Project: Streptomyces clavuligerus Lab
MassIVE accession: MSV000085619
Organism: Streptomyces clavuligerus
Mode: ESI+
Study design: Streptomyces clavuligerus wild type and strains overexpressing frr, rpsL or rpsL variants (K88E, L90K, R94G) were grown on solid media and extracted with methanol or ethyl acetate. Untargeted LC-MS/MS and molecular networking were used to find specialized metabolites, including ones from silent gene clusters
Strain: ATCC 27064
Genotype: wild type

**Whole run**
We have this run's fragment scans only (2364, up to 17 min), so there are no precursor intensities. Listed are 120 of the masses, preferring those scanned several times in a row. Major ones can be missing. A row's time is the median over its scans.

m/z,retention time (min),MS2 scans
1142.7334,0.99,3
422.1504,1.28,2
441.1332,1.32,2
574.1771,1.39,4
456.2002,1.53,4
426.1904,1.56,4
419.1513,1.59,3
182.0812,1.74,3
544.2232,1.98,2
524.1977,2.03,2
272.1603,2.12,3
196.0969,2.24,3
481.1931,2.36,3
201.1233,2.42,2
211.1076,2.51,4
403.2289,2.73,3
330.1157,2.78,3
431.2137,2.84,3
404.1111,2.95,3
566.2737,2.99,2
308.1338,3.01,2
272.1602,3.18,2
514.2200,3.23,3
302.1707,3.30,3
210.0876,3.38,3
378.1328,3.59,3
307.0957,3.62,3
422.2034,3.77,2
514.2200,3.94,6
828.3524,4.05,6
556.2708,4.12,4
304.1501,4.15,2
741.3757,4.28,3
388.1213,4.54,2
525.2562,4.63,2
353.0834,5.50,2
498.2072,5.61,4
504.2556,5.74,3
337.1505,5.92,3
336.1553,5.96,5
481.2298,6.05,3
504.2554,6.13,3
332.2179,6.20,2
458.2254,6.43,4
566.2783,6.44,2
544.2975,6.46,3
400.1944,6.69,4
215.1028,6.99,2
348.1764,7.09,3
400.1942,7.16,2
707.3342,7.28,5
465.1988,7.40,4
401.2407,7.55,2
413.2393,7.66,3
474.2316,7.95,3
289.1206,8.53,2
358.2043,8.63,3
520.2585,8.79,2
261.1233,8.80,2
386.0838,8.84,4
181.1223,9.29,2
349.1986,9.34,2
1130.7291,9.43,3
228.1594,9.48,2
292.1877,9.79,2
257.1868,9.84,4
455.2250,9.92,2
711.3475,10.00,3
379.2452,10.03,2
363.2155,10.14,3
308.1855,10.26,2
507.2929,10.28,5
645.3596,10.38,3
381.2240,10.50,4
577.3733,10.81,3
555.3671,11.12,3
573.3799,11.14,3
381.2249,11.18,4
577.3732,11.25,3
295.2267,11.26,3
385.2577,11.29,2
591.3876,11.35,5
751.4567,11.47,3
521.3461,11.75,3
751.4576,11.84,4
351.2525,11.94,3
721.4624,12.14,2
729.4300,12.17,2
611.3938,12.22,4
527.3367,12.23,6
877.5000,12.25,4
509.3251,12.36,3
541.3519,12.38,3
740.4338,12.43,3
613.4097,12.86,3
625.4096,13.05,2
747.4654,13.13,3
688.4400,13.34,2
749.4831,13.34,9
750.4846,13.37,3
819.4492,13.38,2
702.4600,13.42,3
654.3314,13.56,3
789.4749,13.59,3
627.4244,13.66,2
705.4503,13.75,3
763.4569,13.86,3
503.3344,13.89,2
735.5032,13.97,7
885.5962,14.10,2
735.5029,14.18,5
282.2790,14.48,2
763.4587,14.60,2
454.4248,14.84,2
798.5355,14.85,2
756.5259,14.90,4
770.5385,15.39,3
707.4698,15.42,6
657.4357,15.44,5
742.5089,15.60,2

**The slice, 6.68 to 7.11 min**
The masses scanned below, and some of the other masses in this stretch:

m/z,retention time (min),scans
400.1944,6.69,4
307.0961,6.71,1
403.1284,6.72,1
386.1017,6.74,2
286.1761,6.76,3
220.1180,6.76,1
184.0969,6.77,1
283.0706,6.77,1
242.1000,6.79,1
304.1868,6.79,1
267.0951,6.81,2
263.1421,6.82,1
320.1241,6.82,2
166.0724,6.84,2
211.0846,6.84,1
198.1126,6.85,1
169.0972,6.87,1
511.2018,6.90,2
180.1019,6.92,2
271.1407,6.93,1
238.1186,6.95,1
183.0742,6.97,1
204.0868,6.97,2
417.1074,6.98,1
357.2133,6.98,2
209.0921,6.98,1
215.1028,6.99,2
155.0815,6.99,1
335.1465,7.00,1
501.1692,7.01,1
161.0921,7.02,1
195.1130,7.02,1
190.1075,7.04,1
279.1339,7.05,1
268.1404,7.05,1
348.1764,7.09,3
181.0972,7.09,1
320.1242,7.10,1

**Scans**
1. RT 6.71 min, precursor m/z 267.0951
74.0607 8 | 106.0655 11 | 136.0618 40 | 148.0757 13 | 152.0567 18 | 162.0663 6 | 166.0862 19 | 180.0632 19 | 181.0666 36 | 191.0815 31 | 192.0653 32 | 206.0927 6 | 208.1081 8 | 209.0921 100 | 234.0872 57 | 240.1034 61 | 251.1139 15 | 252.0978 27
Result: C10H16N2NaO5+; most likely C10H16N2O5 as [M+Na]+. No structure assigned. This ion alone may not settle the call.
Peak assignments: 209.0921 C10H13N2O3+; 192.0653 C10H10NO3+; 191.0815 C10H11N2O2+; 180.0632 C7H11NNaO3+ loss of C3H5NO2; 166.0862 C9H12NO2+; 148.0757 C9H10NO+; 106.0655 C7H8N+; 74.0607 C3H8NO+

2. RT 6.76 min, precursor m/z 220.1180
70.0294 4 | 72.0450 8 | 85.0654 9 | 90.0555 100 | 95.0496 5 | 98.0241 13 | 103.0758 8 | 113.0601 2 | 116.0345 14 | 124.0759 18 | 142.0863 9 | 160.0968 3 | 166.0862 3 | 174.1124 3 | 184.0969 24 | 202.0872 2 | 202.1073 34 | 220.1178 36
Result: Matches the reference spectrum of pantothenic acid. Formula C9H17NO5, ion [M+H]+, structure CC(C)(CO)C(O)C(=O)NCCC(=O)O.
Peak assignments: 220.1178 C9H18NO5+ precursor; 202.1073 C9H16NO4+ loss of H2O; 184.0969 C9H14NO3+ loss of 2 H2O; 174.1124 C8H16NO3+ loss of CH2O2; 166.0862 C9H12NO2+ loss of 3 H2O; 160.0968 C7H14NO3+ loss of C2H4O2; 142.0863 C7H12NO2+ loss of C2H6O3; 124.0759 C7H10NO+; 116.0345 C4H6NO3+; 113.0601 C6H9O2+; 103.0758 C5H11O2+; 98.0241 C4H4NO2+; 95.0496 C6H7O+; 90.0555 C3H8NO2+; 85.0654 C5H9O+; 72.0450 C3H6NO+; 70.0294 C3H4NO+

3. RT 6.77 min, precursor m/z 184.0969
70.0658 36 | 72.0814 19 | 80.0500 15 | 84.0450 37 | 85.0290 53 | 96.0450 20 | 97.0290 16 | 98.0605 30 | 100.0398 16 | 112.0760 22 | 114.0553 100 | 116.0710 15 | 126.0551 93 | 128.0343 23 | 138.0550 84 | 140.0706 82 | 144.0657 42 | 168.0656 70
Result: Ion formula probably C9H14NO3+.
Peak assignments: 168.0656 C8H10NO3+ loss of CH4; 144.0657 C6H10NO3+ loss of C3H4; 140.0706 C7H10NO2+ loss of C2H4O; 138.0550 C7H8NO2+ loss of C2H6O; 128.0343 C5H6NO3+ loss of C4H8; 126.0551 C6H8NO2+ loss of C3H6O; 116.0710 C5H10NO2+ loss of C4H4O; 114.0553 C5H8NO2+ loss of C4H6O; 112.0760 C6H10NO+ loss of C3H4O2; 100.0398 C4H6NO2+ loss of C5H8O; 98.0605 C5H8NO+ loss of C4H6O2; 97.0290 C5H5O2+ loss of C4H9NO; 96.0450 C5H6NO+ loss of C4H8O2; 85.0290 C4H5O2+ loss of C5H9NO; 84.0450 C4H6NO+; 80.0500 C5H6N+; 72.0814 C4H10N+; 70.0658 C4H8N+

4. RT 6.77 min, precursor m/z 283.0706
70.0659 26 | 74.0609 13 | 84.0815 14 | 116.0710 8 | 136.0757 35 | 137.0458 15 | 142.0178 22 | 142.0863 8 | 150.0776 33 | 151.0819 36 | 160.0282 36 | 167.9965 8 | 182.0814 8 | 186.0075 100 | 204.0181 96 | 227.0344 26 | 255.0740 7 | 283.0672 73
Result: Small ions: 150.0776 C6H8N5+, 142.0863 C7H12NO2+, 137.0458 C5H5N4O+, 136.0757 C8H10NO+, 116.0710 C5H10NO2+. Often a marker: 136.0757 (tyrosine immonium); isomers are possible.

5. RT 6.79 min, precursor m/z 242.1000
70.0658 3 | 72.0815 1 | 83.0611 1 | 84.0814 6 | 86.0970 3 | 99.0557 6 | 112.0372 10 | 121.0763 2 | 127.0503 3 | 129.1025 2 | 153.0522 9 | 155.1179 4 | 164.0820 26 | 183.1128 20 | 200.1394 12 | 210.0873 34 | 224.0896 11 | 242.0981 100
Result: Appears at about the same time as scan 2, and together they fit one molecule, C9H17NO5, as [M+H]+ there and [M+Na]+ here. Without that clue: Mass differences fit H2O to 224.0896. Small ions: 121.0763 C7H9N2+, 99.0557 C4H7N2O+.

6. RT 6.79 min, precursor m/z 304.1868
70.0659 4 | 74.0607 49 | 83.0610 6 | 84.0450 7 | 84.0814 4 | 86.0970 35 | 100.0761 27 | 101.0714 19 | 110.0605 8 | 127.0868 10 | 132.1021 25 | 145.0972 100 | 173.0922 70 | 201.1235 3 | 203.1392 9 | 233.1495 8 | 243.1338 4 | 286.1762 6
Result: C13H26N3O5+; most likely C13H25N3O5 as [M+H]+. No structure assigned.
Ranked candidates for C13H25N3O5 [M+H]+: Ala-Thr-Leu, CC(C)CC(NC(=O)C(NC(=O)C(C)N)C(C)O)C(=O)O (0.11); Thr-Ala-Leu, CC(C)CC(NC(=O)C(C)NC(=O)C(N)C(C)O)C(=O)O (0.06); Ala-Thr-Ile, CCC(C)C(NC(=O)C(NC(=O)C(C)N)C(C)O)C(=O)O (0.04); something else (0.79)
Peak assignments: 286.1762 C13H24N3O4+ loss of H2O; 233.1495 C10H21N2O4+ loss of C3H5NO; 203.1392 C9H19N2O3+; 173.0922 C7H13N2O3+; 145.0972 C6H13N2O2+; 132.1021 C6H14NO2+; 127.0868 C6H11N2O+; 110.0605 C6H8NO+; 101.0714 C4H9N2O+; 100.0761 C5H10NO+; 86.0970 C5H12N+; 84.0450 C4H6NO+; 83.0610 C4H7N2+; 74.0607 C3H8NO+; 70.0659 C4H8N+

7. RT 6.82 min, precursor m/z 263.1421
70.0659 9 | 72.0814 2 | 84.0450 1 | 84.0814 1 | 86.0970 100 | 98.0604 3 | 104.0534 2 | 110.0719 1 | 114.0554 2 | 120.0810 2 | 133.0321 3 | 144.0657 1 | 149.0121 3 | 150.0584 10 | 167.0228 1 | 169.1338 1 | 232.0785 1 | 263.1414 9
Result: C11H23N2O3S+; most likely C11H22N2O3S as [M+H]+. No structure assigned. Likely class: Carboxylic acids and derivatives.
Ranked candidates for C11H22N2O3S [M+H]+: Leu-met, CSCCC(NC(=O)C(N)CC(C)C)C(=O)O (0.17); H-Ile-Met-OH, CCC(C)C(N)C(=O)NC(CCSC)C(=O)O (0.07); something else (0.76)
Peak assignments: 263.1414 C11H23N2O3S+ precursor; 150.0584 C5H12NO2S+; 86.0970 C5H12N+; 70.0659 C4H8N+

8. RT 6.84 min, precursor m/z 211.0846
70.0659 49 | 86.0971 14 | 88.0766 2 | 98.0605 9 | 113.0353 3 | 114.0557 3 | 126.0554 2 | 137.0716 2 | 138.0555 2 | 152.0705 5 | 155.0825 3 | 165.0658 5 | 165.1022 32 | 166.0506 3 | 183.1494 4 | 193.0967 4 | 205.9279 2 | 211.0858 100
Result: Mass differences fit C2H8NO4P to 70.0659. Small ions: 152.0705 C8H10NO2+, 98.0605 C5H8NO+.

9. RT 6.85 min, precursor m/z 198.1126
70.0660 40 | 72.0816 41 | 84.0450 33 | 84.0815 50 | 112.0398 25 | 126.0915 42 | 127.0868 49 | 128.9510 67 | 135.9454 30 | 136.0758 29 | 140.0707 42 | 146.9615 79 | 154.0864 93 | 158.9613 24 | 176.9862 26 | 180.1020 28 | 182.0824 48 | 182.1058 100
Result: Ion formula probably C10H16NO3+.

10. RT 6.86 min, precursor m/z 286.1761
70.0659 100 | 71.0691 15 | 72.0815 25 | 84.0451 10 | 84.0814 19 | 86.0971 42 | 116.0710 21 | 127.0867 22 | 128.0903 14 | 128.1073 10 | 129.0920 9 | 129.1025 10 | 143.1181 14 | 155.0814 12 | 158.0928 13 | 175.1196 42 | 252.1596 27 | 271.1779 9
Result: Ion formula probably C13H24N3O4+.
Peak assignments: 158.0928 C6H12N3O2+; 155.0814 C7H11N2O2+; 143.1181 C7H15N2O+; 129.1025 C6H13N2O+; 129.0920 C7H13O2+; 128.1073 C7H14NO+; 127.0867 C6H11N2O+; 116.0710 C5H10NO2+; 86.0971 C5H12N+; 84.0814 C5H10N+; 84.0451 C4H6NO+; 72.0815 C4H10N+; 70.0659 C4H8N+

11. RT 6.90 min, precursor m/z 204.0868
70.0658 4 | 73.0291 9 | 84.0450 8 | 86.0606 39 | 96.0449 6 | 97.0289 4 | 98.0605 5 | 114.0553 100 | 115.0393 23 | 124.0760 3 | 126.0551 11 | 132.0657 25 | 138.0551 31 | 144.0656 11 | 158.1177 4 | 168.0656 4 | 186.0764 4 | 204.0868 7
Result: Ion formula C8H14NO5+; adduct and structure open. May be an in-source fragment.
Peak assignments: 204.0868 C8H14NO5+ precursor; 168.0656 C8H10NO3+ loss of 2 H2O; 144.0656 C6H10NO3+ loss of C2H4O2; 138.0551 C7H8NO2+; 132.0657 C5H10NO3+ loss of C3H4O2; 126.0551 C6H8NO2+ loss of C2H6O3; 115.0393 C5H7O3+ loss of C3H7NO2; 114.0553 C5H8NO2+ loss of C3H6O3; 98.0605 C5H8NO+; 96.0449 C5H6NO+; 86.0606 C4H8NO+; 84.0450 C4H6NO+; 73.0291 C3H5O2+; 70.0658 C4H8N+

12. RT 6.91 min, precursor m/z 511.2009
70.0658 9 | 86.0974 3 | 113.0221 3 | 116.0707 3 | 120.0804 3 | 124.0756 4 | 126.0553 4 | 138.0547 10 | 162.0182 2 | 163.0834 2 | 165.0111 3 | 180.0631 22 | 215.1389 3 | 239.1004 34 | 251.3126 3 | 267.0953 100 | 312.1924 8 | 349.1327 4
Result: Ion formula probably C20H32N4NaO10+.
Peak assignments: 312.1924 C15H26N3O4+; 267.0953 C10H16N2NaO5+; 239.1004 C9H16N2NaO4+; 180.0631 C7H11NNaO3+; 138.0547 C7H8NO2+; 126.0553 C6H8NO2+; 70.0658 C4H8N+

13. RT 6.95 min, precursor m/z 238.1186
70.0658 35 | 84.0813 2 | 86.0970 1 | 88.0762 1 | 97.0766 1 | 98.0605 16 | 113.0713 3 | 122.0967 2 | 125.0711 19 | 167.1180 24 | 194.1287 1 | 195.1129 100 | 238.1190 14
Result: Ion formula C11H16N3O3+; adduct and structure open.
Peak assignments: 238.1190 C11H16N3O3+ precursor; 195.1129 C10H15N2O2+ loss of HNCO; 167.1180 C9H15N2O+ loss of C2HNO2; 125.0711 C6H9N2O+; 98.0605 C5H8NO+; 70.0658 C4H8N+

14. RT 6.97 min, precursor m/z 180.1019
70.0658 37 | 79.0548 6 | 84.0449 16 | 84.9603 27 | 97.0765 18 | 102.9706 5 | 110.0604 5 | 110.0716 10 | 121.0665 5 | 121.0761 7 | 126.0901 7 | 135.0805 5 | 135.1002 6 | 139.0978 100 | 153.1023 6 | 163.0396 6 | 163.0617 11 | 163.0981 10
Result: Ion formula probably C10H14NO2+.

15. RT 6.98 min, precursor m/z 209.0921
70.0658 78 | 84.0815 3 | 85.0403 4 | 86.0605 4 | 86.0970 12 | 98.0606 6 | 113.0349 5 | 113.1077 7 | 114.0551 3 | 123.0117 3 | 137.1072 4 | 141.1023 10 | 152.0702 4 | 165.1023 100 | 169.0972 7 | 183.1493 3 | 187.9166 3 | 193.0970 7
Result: Ion formula probably C10H13N2O3+.
Peak assignments: 165.1023 C9H13N2O+ loss of CO2; 152.0702 C8H10NO2+ loss of C2H3NO; 137.1072 C8H13N2+ loss of C2O3; 113.0349 C4H5N2O2+ loss of C6H8O; 98.0606 C5H8NO+; 85.0403 C3H5N2O+; 70.0658 C4H8N+

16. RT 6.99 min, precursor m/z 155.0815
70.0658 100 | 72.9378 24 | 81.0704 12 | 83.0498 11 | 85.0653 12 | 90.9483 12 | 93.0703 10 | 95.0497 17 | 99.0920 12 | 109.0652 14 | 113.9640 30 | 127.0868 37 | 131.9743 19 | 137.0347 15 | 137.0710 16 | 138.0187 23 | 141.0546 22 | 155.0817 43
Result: C7H11N2O2+; most likely C7H10N2O2 as [M+H]+. No structure assigned.
Ranked candidates for C7H10N2O2 [M+H]+: Cyclo-prolylglycine, O=C1NCC(=O)N2CCCC12 (0.06); 3-prop-2-enylpiperazine-2,5-dione, C=CCC1NC(=O)CNC1=O (0.06); something else (0.88)
Peak assignments: 155.0817 C7H11N2O2+ precursor; 137.0710 C7H9N2O+ loss of H2O; 127.0868 C6H11N2O+ loss of CO; 99.0920 C5H11N2+ loss of C2O2; 95.0497 C6H7O+ loss of CH4N2O; 85.0653 C5H9O+ loss of C2H2N2O; 83.0498 C5H7O+ loss of C2H4N2O; 81.0704 C6H9+ loss of CH2N2O2; 70.0658 C4H8N+ loss of C3H3NO2

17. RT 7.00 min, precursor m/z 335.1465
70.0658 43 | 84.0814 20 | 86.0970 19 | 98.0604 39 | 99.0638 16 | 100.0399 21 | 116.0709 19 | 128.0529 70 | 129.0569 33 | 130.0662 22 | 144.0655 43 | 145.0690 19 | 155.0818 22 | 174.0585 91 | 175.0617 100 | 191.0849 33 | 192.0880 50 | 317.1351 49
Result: Small ions: 155.0818 C7H11N2O2+, 144.0655 C6H10NO3+, 116.0709 C5H10NO2+, 100.0399 C4H6NO2+, 98.0604 C5H8NO+, 86.0970 C5H12N+. Often a marker: 86.0970 (leucine or isoleucine immonium); isomers are possible.

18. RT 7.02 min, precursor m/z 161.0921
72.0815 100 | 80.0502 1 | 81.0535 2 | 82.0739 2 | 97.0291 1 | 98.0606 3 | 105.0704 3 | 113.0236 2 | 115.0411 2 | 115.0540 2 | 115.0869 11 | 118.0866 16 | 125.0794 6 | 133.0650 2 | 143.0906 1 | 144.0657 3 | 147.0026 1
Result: Likely N-carbamoyl-valine, CC(C)C(NC(N)=O)C(=O)O (C6H12N2O3, [M+H]+). Likely class: Carboxylic acids and derivatives.
Ranked candidates for C6H12N2O3 [M+H]+: N-carbamoyl-valine, CC(C)C(NC(N)=O)C(=O)O (0.78); something else (0.22)
Peak assignments: 118.0866 C5H12NO2+ loss of HNCO; 115.0869 C5H11N2O+ loss of CH2O2; 72.0815 C4H10N+ valine immonium

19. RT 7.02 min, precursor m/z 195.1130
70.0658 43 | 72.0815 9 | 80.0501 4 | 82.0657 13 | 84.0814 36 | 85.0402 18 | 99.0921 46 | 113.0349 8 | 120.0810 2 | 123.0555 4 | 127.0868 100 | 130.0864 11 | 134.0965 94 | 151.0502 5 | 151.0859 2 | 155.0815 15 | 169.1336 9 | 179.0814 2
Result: Ion formula probably C10H15N2O2+.
Peak assignments: 155.0815 C7H11N2O2+ loss of C3H4; 151.0502 C7H7N2O2+ loss of C3H8; 134.0965 C9H12N+ loss of CH3NO2; 130.0864 C6H12NO2+ loss of C4H3N; 127.0868 C6H11N2O+ loss of C4H4O; 123.0555 C6H7N2O+ loss of C4H8O; 113.0349 C4H5N2O2+ loss of C6H10; 99.0921 C5H11N2+ loss of C5H4O2; 85.0402 C3H5N2O+; 84.0814 C5H10N+; 82.0657 C5H8N+; 80.0501 C5H6N+; 72.0815 C4H10N+; 70.0658 C4H8N+

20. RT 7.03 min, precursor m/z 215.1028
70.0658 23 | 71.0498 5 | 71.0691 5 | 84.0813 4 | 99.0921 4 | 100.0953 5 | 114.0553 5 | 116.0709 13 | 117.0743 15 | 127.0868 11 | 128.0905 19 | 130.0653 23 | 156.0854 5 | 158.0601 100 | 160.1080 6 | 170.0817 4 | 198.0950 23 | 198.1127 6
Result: Ion formula C9H15N2O4+; adduct and structure open. A better scan would help confirm this. Some main peaks are unassigned, so the spectrum may be mixed.

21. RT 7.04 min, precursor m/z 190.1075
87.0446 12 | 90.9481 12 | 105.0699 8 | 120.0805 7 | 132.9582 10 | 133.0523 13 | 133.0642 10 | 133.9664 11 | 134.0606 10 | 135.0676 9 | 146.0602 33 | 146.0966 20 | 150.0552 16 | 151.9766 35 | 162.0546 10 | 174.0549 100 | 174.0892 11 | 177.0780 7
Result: Ion formula probably C8H16NO4+. Some main peaks are unassigned, so the spectrum may be mixed.

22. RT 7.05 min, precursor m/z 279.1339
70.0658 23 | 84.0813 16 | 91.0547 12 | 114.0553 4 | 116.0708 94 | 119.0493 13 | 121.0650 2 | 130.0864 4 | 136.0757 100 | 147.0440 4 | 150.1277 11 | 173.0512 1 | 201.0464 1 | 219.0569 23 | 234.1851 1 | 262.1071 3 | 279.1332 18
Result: Putatively tyrosyl-proline (C14H18N2O4, [M+H]+): NC(Cc1ccc(O)cc1)C(=O)N1CCCC1C(=O)O.
Peak assignments: 279.1332 C14H19N2O4+ precursor; 262.1071 C14H16NO4+ loss of NH3; 147.0440 C9H7O2+; 136.0757 C8H10NO+ tyrosine immonium; 121.0650 C8H9O+; 119.0493 C8H7O+; 116.0708 C5H10NO2+; 114.0553 C5H8NO2+; 91.0547 C7H7+ benzyl/tropylium; 70.0658 C4H8N+ pyrrolinium (proline/pyrrolidine immonium)

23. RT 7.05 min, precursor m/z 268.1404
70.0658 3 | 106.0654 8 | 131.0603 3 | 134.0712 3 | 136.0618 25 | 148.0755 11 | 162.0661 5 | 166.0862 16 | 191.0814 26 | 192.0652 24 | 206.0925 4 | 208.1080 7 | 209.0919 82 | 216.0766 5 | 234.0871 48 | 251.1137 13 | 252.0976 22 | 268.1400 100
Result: Best formula C11H17N5O3 as [M+H]+; not identified further.
Peak assignments: 268.1400 C11H18N5O3+ precursor; 251.1137 C11H15N4O3+ loss of NH3; 209.0919 C10H13N2O3+ loss of CH5N3; 208.1080 C10H14N3O2+ loss of CH4N2O; 206.0925 C10H12N3O2+ loss of CH6N2O; 191.0814 C10H11N2O2+ loss of CH7N3O; 166.0862 C9H12NO2+; 162.0661 C8H8N3O+; 148.0755 C9H10NO+; 136.0618 C5H6N5+; 106.0654 C7H8N+

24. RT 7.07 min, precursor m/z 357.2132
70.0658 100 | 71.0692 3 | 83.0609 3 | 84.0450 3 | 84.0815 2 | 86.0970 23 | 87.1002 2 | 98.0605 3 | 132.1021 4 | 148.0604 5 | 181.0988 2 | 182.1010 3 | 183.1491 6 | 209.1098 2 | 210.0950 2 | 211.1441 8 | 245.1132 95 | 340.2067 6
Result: C16H29N4O5+; most likely C16H28N4O5 as [M+H]+. No structure assigned.
Peak assignments: 245.1132 C10H17N2O5+; 211.1441 C11H19N2O2+; 183.1491 C10H19N2O+; 148.0604 C5H10NO4+; 132.1021 C6H14NO2+; 86.0970 C5H12N+; 70.0658 C4H8N+

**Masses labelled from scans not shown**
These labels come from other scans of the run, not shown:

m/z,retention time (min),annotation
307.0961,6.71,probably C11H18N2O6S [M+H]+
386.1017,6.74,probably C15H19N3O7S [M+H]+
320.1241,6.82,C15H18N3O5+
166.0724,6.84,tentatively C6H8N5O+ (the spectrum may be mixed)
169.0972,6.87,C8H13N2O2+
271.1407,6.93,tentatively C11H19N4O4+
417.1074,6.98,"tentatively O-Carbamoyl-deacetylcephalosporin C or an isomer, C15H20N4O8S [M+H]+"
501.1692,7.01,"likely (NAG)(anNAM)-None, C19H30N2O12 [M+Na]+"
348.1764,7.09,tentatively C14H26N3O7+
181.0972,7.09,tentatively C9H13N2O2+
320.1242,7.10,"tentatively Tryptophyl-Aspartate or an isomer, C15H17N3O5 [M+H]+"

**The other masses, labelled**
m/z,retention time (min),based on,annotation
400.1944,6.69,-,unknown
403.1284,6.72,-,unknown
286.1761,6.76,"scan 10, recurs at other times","tentatively C13H24N3O4+ (perhaps background, or a peak's tail)"
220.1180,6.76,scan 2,"putatively pantothenic acid, C9H17NO5 [M+H]+"
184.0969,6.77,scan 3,tentatively C9H14NO3+
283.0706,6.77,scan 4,unknown
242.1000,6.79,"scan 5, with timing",probably [M+Na]+ of the molecule that gives 220.1180 (putatively pantothenic acid)
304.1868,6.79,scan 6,probably C13H25N3O5 [M+H]+
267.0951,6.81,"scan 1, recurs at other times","probably C10H16N2O5 [M+Na]+ (perhaps background, or a peak's tail)"
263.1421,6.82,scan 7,probably C11H22N2O3S [M+H]+
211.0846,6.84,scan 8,unknown
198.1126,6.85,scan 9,tentatively C10H16NO3+
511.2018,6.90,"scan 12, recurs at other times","tentatively C20H32N4NaO10+ (perhaps background, or a peak's tail)"
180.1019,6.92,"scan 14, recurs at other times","tentatively C10H14NO2+ (perhaps background, or a peak's tail)"
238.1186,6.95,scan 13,C11H16N3O3+
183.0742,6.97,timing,probably [M+Na]+ of the molecule that gives 161.0921 (likely N-carbamoyl-valine)
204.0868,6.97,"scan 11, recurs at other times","C8H14NO5+ (perhaps background, or a peak's tail)"
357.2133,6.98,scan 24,probably C16H28N4O5 [M+H]+
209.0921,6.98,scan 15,tentatively C10H13N2O3+
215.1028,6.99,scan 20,probably C9H15N2O4+ (the spectrum may be mixed)
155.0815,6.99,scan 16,probably C7H10N2O2 [M+H]+
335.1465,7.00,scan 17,unknown
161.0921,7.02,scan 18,"likely N-carbamoyl-valine, C6H12N2O3 [M+H]+"
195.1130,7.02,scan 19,tentatively C10H15N2O2+
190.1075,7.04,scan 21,tentatively C8H16NO4+ (the spectrum may be mixed)
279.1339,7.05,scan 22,"putatively tyrosyl-proline, C14H18N2O4 [M+H]+"
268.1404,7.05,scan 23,probably C11H17N5O3 [M+H]+

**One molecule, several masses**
- At 6.76 min, 2 masses probably come from one molecule, putatively pantothenic acid (C9H17NO5): 220.1180 [M+H]+ and 242.1000 [M+Na]+.
- At 7.02 min, 2 masses probably come from one molecule, likely N-carbamoyl-valine (C6H12N2O3): 161.0921 [M+H]+ and 183.0742 [M+Na]+.